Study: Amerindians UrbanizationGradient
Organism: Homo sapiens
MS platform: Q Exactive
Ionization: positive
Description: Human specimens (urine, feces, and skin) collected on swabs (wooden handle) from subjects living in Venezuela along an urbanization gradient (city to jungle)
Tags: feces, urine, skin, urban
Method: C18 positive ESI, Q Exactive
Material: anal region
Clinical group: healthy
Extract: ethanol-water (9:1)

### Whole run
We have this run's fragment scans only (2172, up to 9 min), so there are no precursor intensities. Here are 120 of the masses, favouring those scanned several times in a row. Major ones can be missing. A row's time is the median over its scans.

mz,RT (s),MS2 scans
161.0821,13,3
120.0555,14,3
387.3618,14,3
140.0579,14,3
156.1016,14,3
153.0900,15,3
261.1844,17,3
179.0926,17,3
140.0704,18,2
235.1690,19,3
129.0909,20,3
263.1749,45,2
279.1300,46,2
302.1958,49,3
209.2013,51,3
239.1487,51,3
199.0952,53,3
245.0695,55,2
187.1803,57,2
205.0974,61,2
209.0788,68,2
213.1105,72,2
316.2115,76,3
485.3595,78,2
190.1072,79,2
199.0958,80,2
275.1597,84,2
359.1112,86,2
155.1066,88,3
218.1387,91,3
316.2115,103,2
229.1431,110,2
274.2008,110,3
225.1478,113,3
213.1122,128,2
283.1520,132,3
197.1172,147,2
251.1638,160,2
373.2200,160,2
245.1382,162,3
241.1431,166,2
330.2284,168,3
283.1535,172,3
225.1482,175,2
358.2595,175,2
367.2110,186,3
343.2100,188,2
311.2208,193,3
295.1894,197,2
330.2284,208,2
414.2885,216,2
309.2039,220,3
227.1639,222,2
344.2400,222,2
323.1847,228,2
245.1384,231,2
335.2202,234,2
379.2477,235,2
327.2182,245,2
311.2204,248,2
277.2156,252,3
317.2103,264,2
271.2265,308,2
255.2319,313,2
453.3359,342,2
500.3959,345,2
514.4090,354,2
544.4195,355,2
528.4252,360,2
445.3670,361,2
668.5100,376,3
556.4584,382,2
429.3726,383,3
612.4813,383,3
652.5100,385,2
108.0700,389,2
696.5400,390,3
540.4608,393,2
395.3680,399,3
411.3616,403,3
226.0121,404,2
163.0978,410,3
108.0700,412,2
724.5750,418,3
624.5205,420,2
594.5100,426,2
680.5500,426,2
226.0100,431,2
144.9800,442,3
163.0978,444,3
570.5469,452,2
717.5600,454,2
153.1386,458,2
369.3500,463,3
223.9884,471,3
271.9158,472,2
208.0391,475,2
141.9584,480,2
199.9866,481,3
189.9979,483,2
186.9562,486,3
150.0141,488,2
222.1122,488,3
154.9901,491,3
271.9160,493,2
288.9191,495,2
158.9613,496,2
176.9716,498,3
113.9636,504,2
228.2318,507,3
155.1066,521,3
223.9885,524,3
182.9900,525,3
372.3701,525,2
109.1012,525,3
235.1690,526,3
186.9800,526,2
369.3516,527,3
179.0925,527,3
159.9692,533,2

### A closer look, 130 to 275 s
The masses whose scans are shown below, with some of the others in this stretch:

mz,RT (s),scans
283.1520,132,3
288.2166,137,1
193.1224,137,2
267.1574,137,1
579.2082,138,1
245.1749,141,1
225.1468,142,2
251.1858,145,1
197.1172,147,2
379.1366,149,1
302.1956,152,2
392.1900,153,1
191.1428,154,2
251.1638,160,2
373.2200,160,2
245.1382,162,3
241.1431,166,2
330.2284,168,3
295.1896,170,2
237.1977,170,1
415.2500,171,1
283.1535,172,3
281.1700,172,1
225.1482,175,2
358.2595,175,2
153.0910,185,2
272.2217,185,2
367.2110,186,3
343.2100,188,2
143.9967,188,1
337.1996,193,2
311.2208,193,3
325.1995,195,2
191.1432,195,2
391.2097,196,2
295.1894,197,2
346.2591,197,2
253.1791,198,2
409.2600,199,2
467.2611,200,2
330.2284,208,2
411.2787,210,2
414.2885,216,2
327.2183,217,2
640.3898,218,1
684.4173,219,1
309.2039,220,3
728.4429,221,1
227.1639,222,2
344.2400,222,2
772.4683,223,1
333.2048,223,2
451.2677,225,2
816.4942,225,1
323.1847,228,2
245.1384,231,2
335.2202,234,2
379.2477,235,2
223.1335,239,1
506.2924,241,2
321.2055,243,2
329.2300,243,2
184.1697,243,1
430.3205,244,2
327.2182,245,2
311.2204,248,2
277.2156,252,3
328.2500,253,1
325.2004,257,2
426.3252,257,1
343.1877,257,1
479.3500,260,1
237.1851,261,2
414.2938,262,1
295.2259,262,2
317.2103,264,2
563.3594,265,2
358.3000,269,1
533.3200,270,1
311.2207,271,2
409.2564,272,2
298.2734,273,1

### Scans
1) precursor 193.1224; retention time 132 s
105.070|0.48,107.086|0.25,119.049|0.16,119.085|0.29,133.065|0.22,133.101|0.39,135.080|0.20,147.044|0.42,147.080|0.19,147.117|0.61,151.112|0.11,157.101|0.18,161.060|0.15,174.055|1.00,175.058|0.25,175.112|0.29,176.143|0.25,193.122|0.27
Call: Composition C12H17O2+; not identified further. Estimated probability 0.99.
Peak formulas, by exact mass: 105.070 C8H9+; 107.086 C8H11+; 119.049 C8H7O+; 119.085 C9H11+; 133.065 C9H9O+; 135.080 C9H11O+; 147.080 C10H11O+; 147.117 C11H15+; 151.112 C10H15O+; 157.101 C12H13+; 175.112 C12H15O+; 193.122 C12H17O2+ precursor

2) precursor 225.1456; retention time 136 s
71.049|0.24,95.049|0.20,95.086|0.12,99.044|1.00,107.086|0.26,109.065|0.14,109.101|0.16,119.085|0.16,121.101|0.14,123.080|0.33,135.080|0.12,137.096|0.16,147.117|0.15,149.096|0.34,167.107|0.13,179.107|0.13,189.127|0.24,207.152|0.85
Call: Fragments with one fitting formula: 71.049 C4H7O+.

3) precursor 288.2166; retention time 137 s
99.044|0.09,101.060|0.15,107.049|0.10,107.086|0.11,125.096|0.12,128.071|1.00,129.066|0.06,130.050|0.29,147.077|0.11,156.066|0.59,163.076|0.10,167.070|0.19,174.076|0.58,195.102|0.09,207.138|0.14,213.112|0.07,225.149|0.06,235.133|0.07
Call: Ion formula probably C15H30NO4+. A better scan would help confirm this. Estimated probability 0.77.
Peak formulas, by exact mass: 99.044 C5H7O2+; 101.060 C5H9O2+; 107.049 C7H7O+; 107.086 C8H11+; 156.066 C7H10NO3+; 174.076 C7H12NO4+; 207.138 C13H19O2+; 225.149 C13H21O3+

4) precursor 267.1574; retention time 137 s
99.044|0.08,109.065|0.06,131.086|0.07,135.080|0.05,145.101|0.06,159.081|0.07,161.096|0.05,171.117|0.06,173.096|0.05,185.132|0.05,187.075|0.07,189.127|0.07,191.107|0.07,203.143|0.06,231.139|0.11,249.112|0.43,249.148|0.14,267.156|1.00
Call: Neutral losses: H2O to 249.148. Fragments with one fitting formula: 145.101 C11H13+, 131.086 C10H11+.

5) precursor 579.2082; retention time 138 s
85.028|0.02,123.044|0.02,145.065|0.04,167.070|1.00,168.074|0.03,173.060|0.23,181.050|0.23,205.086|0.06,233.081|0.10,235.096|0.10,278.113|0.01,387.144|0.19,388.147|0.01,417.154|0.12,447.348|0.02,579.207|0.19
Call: Composition C28H35O13+; not identified further. Estimated probability 1.00.
Peak formulas, by exact mass: 167.070 C9H11O3+; 173.060 C11H9O2+; 181.050 C9H9O4+; 205.086 C12H13O3+; 233.081 C13H13O4+; 235.096 C13H15O4+; 387.144 C21H23O7+; 417.154 C22H25O8+; 579.207 C28H35O13+ precursor
Chance of each structure for C28H36O14 [M+H-H2O]+: COc1cc(C2OCC3(OC4OC(CO)C(O)C(O)C4O)C(c4cc(OC)c(O)c(OC)c4)OCC23)cc(OC)c1O: 0.15; none of these: 0.85

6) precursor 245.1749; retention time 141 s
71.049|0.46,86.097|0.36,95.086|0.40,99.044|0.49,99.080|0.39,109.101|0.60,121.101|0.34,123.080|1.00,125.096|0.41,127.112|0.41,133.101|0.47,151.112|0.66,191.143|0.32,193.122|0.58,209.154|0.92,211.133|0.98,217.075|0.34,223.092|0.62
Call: Neutral losses: 2 H2O to 209.154, 3 H2O to 191.143. Fragments with one fitting formula: 109.101 C8H13+, 95.086 C7H11+, 86.097 C5H12N+, 71.049 C4H7O+. Possible markers: 86.097 (leucine or isoleucine immonium).

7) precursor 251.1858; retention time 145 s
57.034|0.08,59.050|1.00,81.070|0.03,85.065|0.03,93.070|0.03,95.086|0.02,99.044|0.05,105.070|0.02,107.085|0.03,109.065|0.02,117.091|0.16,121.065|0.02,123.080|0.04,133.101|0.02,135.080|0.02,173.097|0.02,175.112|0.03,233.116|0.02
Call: Likely formula C12H26O5 ([M+H]+, ion C12H27O5+). Estimated probability 0.97.
Peak formulas, by exact mass: 57.034 C3H5O+; 59.050 C3H7O+; 99.044 C5H7O2+; 117.091 C6H13O2+
Chance of each structure for C12H26O5 [M+H]+: Tetrapropylene glycol, CC(O)COC(C)COC(C)COC(C)CO: 0.48; CC(O)COCC(C)OC(C)COCC(C)O: 0.05; 1-[2-[2-(2-hydroxypropoxy)propoxy]propoxy]propan-2-ol, CC(O)COCC(C)OCC(C)OCC(C)O: 0.04; CC(O)COC(C)COCC(C)OCC(C)O: 0.04; none of these: 0.39

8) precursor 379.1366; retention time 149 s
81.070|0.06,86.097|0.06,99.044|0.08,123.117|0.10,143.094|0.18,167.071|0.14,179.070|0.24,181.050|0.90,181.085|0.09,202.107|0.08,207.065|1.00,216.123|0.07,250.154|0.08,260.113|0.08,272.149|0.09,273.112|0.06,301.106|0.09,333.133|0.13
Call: Ion formula probably C19H23O8+. A better scan would help confirm this. Estimated probability 0.75.
Peak formulas, by exact mass: 81.070 C6H9+; 99.044 C5H7O2+; 123.117 C9H15+; 167.071 C9H11O3+; 179.070 C10H11O3+; 181.050 C9H9O4+; 207.065 C11H11O4+; 273.112 C16H17O4+; 301.106 C17H17O5+; 333.133 C18H21O6+
Chance of each structure for C19H22O8 [M+H]+: COc1cc(C(=O)C(CO)c2cc(OC)c(O)c(OC)c2)cc(OC)c1O: 0.13; COc1cc(C(=O)C(CO)Oc2c(OC)cccc2OC)cc(OC)c1O: 0.05; none of these: 0.82

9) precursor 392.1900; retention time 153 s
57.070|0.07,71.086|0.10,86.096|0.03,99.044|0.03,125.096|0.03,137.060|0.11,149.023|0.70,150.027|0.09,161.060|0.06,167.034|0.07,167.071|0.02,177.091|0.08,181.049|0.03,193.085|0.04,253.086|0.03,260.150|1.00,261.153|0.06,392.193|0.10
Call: Ion formula probably C17H30NO9+. A better scan would help confirm this. Estimated probability 0.82.
Peak formulas, by exact mass: 57.070 C4H9+; 71.086 C5H11+; 137.060 C8H9O2+; 149.023 C8H5O3+; 161.060 C10H9O2+; 167.034 C8H7O4+; 177.091 C11H13O2+; 193.085 C11H13O3+; 260.150 C12H22NO5+; 392.193 C17H30NO9+ precursor

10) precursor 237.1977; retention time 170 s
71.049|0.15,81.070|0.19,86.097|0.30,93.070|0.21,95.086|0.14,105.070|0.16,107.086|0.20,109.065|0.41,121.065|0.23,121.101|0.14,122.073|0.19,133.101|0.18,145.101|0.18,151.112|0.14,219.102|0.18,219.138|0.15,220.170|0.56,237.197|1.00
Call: Fragments with one fitting formula: 107.086 C8H11+, 105.070 C8H9+, 95.086 C7H11+, 93.070 C7H9+, 86.097 C5H12N+, 81.070 C6H9+, 71.049 C4H7O+. Possible markers: 86.097 (leucine or isoleucine immonium).

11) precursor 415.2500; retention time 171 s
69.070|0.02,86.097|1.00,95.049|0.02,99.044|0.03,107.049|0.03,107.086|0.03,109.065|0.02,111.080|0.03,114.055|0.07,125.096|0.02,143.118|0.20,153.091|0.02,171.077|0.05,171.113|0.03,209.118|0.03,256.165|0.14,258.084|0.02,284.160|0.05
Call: Fragments with one fitting formula: 114.055 C5H8NO2+, 86.097 C5H12N+. Possible markers: 86.097 (leucine or isoleucine immonium).

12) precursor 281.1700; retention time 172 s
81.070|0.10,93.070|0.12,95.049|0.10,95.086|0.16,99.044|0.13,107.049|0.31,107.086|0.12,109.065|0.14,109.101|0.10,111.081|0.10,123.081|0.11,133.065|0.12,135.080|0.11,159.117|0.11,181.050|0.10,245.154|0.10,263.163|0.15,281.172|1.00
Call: Fragments with one fitting formula: 159.117 C12H15+, 111.081 C7H11O+, 109.101 C8H13+, 107.086 C8H11+, 95.086 C7H11+, 95.049 C6H7O+, 93.070 C7H9+, 81.070 C6H9+.

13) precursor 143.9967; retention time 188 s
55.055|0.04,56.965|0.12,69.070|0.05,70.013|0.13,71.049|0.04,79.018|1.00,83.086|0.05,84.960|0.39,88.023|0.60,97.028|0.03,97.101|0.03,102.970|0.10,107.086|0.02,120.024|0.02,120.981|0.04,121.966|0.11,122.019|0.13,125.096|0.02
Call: Fragments with one fitting formula: 79.018 C5H3O+.

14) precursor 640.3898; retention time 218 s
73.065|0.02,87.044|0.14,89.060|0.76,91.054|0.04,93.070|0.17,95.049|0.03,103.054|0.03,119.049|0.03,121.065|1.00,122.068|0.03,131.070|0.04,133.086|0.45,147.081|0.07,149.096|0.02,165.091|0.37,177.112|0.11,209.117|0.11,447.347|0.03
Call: Likely OCCOCCOCCOCCOCCOCCOCCOCCOCCOCCOCCOCCOc1ccccc1 (C30H54O13, [M+NH4]+). Estimated probability 0.75.
Peak formulas, by exact mass: 87.044 C4H7O2+; 89.060 C4H9O2+ (*CCOCCO); 91.054 C7H7+; 93.070 C7H9+; 121.065 C8H9O+ (*CCOc1ccccc1); 131.070 C6H11O3+; 147.081 C10H11O+; 165.091 C10H13O2+ (*CCOCCOc1ccccc1); 177.112 C8H17O4+ (*CCOCCOCCOCCO); 209.117 C12H17O3+ (*CCOCCOCCOc1ccccc1)
Chance of each structure for C30H54O13 [M+NH4]+: OCCOCCOCCOCCOCCOCCOCCOCCOCCOCCOCCOCCOc1ccccc1: 0.75; none of these: 0.25

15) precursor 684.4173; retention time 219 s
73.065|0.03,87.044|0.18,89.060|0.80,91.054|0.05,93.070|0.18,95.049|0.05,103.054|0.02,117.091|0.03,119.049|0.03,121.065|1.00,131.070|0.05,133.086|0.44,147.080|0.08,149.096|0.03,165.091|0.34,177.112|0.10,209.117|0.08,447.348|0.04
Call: [M+NH4]+ of C32H58O14; best candidate, uncertain: OCCOCCOCCOCCOCCOCCOCCOCCOCCOCCOCCOCCOCCOc1ccccc1. Estimated probability 0.61.
Peak formulas, by exact mass: 87.044 C4H7O2+; 89.060 C4H9O2+; 91.054 C7H7+; 93.070 C7H9+; 95.049 C6H7O+; 121.065 C8H9O+; 131.070 C6H11O3+; 147.080 C10H11O+; 165.091 C10H13O2+; 177.112 C8H17O4+; 209.117 C12H17O3+
Chance of each structure for C32H58O14 [M+NH4]+: OCCOCCOCCOCCOCCOCCOCCOCCOCCOCCOCCOCCOCCOc1ccccc1: 0.61; none of these: 0.39

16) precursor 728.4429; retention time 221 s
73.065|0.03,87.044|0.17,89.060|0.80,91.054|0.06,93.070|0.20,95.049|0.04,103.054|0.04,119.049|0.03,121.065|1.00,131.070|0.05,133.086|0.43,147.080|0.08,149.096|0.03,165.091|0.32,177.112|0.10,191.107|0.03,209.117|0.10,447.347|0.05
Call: [M+NH4]+ of C34H62O15; best candidate, uncertain: OCCOCCOCCOCCOCCOCCOCCOCCOCCOCCOCCOCCOCCOCCOc1ccccc1. Estimated probability 0.64.
Peak formulas, by exact mass: 87.044 C4H7O2+; 89.060 C4H9O2+; 91.054 C7H7+; 93.070 C7H9+; 95.049 C6H7O+; 121.065 C8H9O+; 131.070 C6H11O3+; 147.080 C10H11O+; 165.091 C10H13O2+; 177.112 C8H17O4+; 209.117 C12H17O3+
Chance of each structure for C34H62O15 [M+NH4]+: OCCOCCOCCOCCOCCOCCOCCOCCOCCOCCOCCOCCOCCOCCOc1ccccc1: 0.64; none of these: 0.36

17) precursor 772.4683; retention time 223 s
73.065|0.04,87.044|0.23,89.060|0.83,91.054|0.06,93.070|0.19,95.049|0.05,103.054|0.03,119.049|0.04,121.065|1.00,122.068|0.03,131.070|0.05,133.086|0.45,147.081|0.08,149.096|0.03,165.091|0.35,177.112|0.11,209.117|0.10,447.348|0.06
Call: Likely OCCOCCOCCOCCOCCOCCOCCOCCOCCOCCOCCOCCOCCOCCOCCOc1ccccc1 (C36H66O16, [M+NH4]+). Estimated probability 0.72.
Peak formulas, by exact mass: 87.044 C4H7O2+; 89.060 C4H9O2+ (*CCOCCO); 91.054 C7H7+; 93.070 C7H9+; 95.049 C6H7O+ (*Oc1ccccc1); 121.065 C8H9O+ (*CCOc1ccccc1); 131.070 C6H11O3+; 147.081 C10H11O+; 165.091 C10H13O2+ (*CCOCCOc1ccccc1); 177.112 C8H17O4+ (*CCOCCOCCOCCO); 209.117 C12H17O3+ (*CCOCCOCCOc1ccccc1)
Chance of each structure for C36H66O16 [M+NH4]+: OCCOCCOCCOCCOCCOCCOCCOCCOCCOCCOCCOCCOCCOCCOCCOc1ccccc1: 0.72; none of these: 0.28

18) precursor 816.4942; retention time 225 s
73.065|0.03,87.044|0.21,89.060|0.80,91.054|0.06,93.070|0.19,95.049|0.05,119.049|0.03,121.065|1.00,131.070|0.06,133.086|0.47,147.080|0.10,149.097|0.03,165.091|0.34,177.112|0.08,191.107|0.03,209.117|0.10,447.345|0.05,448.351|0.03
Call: Likely formula C38H70O17 ([M+NH4]+, ion C38H74NO17+). Estimated probability 0.76.
Peak formulas, by exact mass: 87.044 C4H7O2+; 89.060 C4H9O2+; 91.054 C7H7+; 93.070 C7H9+; 95.049 C6H7O+; 121.065 C8H9O+; 131.070 C6H11O3+; 147.080 C10H11O+; 165.091 C10H13O2+; 177.112 C8H17O4+; 209.117 C12H17O3+; 447.345 C28H47O4+
Chance of each structure for C38H70O17 [M+NH4]+: OCCOCCOCCOCCOCCOCCOCCOCCOCCOCCOCCOCCOCCOCCOCCOCCOc1ccccc1 (in silico): 0.21; none of these: 0.79

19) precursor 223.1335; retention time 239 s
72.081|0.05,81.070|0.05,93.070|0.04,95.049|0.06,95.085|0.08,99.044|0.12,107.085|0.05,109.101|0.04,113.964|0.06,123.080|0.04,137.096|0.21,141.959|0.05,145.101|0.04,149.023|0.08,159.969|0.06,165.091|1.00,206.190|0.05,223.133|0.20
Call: Likely formula C13H18O3 ([M+H]+, ion C13H19O3+). Estimated probability 0.88.
Peak formulas, by exact mass: 81.070 C6H9+; 95.049 C6H7O+; 95.085 C7H11+; 99.044 C5H7O2+; 107.085 C8H11+; 137.096 C9H13O+; 165.091 C10H13O2+; 223.133 C13H19O3+ precursor
Chance of each structure for C13H18O3 [M+H]+: 2,5,7,8-tetramethyl-3,4-dihydrochromene-2,6-diol, Cc1c(C)c2c(c(C)c1O)CCC(C)(O)O2: 0.10; none of these: 0.90

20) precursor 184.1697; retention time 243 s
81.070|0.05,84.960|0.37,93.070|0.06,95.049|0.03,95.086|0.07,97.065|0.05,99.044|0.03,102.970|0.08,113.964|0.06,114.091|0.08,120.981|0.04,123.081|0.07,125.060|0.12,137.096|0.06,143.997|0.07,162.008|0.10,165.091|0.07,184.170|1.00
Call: Ion formula probably C11H22NO+.

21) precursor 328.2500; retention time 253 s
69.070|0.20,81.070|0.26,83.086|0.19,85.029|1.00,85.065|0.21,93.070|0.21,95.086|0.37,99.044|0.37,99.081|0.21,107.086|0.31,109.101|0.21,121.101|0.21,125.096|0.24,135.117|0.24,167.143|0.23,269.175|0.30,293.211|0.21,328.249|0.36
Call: Fragments with one fitting formula: 135.117 C10H15+, 109.101 C8H13+, 107.086 C8H11+, 99.081 C6H11O+, 95.086 C7H11+, 93.070 C7H9+, 85.065 C5H9O+, 85.029 C4H5O2+, 83.086 C6H11+, 81.070 C6H9+, 69.070 C5H9+. Ranked ion formulas (unconfirmed): C18H34NO4+, score 0.44.

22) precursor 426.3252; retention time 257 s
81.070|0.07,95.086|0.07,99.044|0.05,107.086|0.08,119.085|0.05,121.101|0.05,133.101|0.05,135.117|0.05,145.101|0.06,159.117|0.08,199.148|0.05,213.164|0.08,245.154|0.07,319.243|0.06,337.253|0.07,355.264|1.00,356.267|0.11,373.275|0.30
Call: Fragments with one fitting formula: 159.117 C12H15+, 145.101 C11H13+, 119.085 C9H11+, 107.086 C8H11+, 95.086 C7H11+, 81.070 C6H9+.

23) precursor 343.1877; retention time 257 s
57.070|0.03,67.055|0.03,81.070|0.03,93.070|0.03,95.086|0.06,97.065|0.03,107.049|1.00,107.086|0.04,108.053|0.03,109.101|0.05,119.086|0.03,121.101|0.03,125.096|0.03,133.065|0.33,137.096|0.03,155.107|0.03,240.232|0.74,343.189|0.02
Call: Likely formula C21H26O4 ([M+H]+, ion C21H27O4+). Estimated probability 0.83.
Peak formulas, by exact mass: 95.086 C7H11+; 107.049 C7H7O+; 109.101 C8H13+; 133.065 C9H9O+; 343.189 C21H27O4+ precursor

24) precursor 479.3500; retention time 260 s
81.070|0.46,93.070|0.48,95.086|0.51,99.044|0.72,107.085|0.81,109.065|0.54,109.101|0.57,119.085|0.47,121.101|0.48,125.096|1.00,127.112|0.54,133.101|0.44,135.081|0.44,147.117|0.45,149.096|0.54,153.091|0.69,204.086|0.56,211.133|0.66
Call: Fragments with one fitting formula: 147.117 C11H15+, 119.085 C9H11+, 109.101 C8H13+, 107.085 C8H11+, 95.086 C7H11+, 93.070 C7H9+, 81.070 C6H9+. Ranked ion formulas (unconfirmed): C25H52O6P+, score 0.31; C32H47O3+, score 0.18; C27H47N2O5+, score 0.09.

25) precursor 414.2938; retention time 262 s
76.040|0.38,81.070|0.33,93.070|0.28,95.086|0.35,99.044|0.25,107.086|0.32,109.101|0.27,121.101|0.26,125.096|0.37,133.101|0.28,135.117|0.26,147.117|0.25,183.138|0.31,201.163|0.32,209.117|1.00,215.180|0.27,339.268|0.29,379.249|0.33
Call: Fragments with one fitting formula: 147.117 C11H15+, 135.117 C10H15+, 109.101 C8H13+, 107.086 C8H11+, 95.086 C7H11+, 93.070 C7H9+, 81.070 C6H9+, 76.040 C2H6NO2+.

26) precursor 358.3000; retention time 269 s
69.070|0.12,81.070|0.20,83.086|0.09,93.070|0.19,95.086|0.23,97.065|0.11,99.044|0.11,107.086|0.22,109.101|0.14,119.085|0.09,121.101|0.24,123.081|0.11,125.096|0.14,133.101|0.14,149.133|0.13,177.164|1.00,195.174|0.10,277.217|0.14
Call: Fragments with one fitting formula: 149.133 C11H17+, 123.081 C8H11O+, 119.085 C9H11+, 109.101 C8H13+, 107.086 C8H11+, 97.065 C6H9O+, 95.086 C7H11+, 93.070 C7H9+, 83.086 C6H11+, 81.070 C6H9+, 69.070 C5H9+.

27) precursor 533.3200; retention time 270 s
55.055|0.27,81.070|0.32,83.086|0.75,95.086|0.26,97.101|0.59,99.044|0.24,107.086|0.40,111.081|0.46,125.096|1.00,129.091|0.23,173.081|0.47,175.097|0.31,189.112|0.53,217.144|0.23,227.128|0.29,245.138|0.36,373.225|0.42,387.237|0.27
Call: Fragments with one fitting formula: 129.091 C7H13O2+, 111.081 C7H11O+, 107.086 C8H11+, 99.044 C5H7O2+, 97.101 C7H13+, 95.086 C7H11+, 83.086 C6H11+, 81.070 C6H9+, 55.055 C4H7+. Ranked ion formulas (unconfirmed): C29H45N2O7+, score 0.10.

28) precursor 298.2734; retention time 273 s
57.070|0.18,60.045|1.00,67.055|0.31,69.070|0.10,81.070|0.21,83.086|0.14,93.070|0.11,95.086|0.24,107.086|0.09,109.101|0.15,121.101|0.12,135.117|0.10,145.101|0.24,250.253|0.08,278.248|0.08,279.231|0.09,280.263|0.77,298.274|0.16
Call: A weak lead: SPB 18:2;O2, C18H35NO2, [M+H]+. Estimated probability 0.51.
Peak formulas, by exact mass: 57.070 C4H9+; 60.045 C2H6NO+; 67.055 C5H7+; 69.070 C5H9+; 81.070 C6H9+; 83.086 C6H11+; 93.070 C7H9+; 95.086 C7H11+; 107.086 C8H11+; 109.101 C8H13+; 135.117 C10H15+; 145.101 C11H13+; 250.253 C17H32N+; 280.263 C18H34NO+; 298.274 C18H36NO2+ precursor

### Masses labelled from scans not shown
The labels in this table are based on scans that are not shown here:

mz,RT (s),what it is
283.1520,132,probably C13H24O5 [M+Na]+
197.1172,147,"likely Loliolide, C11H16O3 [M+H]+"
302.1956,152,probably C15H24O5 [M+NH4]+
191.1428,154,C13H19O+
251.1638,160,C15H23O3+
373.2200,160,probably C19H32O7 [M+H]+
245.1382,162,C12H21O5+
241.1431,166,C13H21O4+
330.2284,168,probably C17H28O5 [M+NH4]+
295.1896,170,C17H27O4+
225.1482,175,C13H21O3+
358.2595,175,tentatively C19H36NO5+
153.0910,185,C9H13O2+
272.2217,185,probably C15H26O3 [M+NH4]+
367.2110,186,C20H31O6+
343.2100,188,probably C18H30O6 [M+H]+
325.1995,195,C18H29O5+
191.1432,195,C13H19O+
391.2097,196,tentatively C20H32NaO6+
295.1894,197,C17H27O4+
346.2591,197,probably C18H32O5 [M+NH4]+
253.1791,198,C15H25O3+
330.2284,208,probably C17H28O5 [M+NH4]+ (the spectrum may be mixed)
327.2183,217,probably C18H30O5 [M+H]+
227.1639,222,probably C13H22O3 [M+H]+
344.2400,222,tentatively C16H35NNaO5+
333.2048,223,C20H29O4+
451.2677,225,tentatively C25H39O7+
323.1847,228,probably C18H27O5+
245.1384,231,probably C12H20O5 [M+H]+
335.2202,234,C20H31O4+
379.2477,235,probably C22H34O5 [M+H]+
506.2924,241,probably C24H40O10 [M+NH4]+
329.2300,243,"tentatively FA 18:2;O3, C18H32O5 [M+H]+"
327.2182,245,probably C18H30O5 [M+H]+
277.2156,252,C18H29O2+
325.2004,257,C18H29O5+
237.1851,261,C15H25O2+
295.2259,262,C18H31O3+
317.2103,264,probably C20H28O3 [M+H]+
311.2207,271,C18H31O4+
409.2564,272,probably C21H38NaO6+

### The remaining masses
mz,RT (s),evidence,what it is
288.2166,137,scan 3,tentatively C15H30NO4+
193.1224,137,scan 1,C12H17O2+
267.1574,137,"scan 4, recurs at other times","unknown (perhaps background, or a peak's tail)"
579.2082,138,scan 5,C28H35O13+
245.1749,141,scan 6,unknown
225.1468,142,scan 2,unknown
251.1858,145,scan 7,probably C12H26O5 [M+H]+
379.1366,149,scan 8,tentatively C19H23O8+
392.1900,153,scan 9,tentatively C17H30NO9+
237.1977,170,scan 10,unknown
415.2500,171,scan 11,unknown
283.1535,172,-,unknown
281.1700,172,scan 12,unknown
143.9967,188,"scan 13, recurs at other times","unknown (perhaps background, or a peak's tail)"
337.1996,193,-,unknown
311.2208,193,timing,probably [M+H-H2O]+ of the molecule that gives 346.2591 (C18H32O5)
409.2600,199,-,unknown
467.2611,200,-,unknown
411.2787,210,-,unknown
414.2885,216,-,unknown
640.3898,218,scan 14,"likely OCCOCCOCCOCCOCCOCCOCCOCCOCCOCCOCCOCCOc1ccccc1, C30H54O13 [M+NH4]+, usually a lab contaminant"
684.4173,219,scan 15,"tentatively OCCOCCOCCOCCOCCOCCOCCOCCOCCOCCOCCOCCOCCOc1ccccc1, C32H58O14 [M+NH4]+, usually a lab contaminant"
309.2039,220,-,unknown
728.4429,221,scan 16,"tentatively OCCOCCOCCOCCOCCOCCOCCOCCOCCOCCOCCOCCOCCOCCOc1ccccc1, C34H62O15 [M+NH4]+, usually a lab contaminant"
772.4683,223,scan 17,"likely OCCOCCOCCOCCOCCOCCOCCOCCOCCOCCOCCOCCOCCOCCOCCOc1ccccc1, C36H66O16 [M+NH4]+, usually a lab contaminant"
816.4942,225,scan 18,"probably C38H70O17 [M+NH4]+, in a PEG-type series, so probably a contaminant"
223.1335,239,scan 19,probably C13H18O3 [M+H]+
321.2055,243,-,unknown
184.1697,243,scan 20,tentatively C11H22NO+
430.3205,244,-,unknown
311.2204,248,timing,probably [M+H-H2O]+ of the molecule that gives 329.2300 (tentatively FA 18:2;O3)
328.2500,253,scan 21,unknown
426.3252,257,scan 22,unknown
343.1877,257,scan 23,probably C21H26O4 [M+H]+
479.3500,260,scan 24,unknown
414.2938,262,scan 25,unknown
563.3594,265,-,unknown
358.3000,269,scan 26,unknown
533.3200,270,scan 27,unknown
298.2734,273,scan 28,"tentatively SPB 18:2;O2, C18H35NO2 [M+H]+"

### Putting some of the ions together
- At 197 s, 2 masses probably come from one molecule, C18H32O5: 346.2591 [M+NH4]+ and 311.2208 [M+H-H2O]+.
- At 243 s, 2 masses probably come from one molecule, tentatively FA 18:2;O3 (C18H32O5): 329.2300 [M+H]+ and 311.2204 [M+H-H2O]+.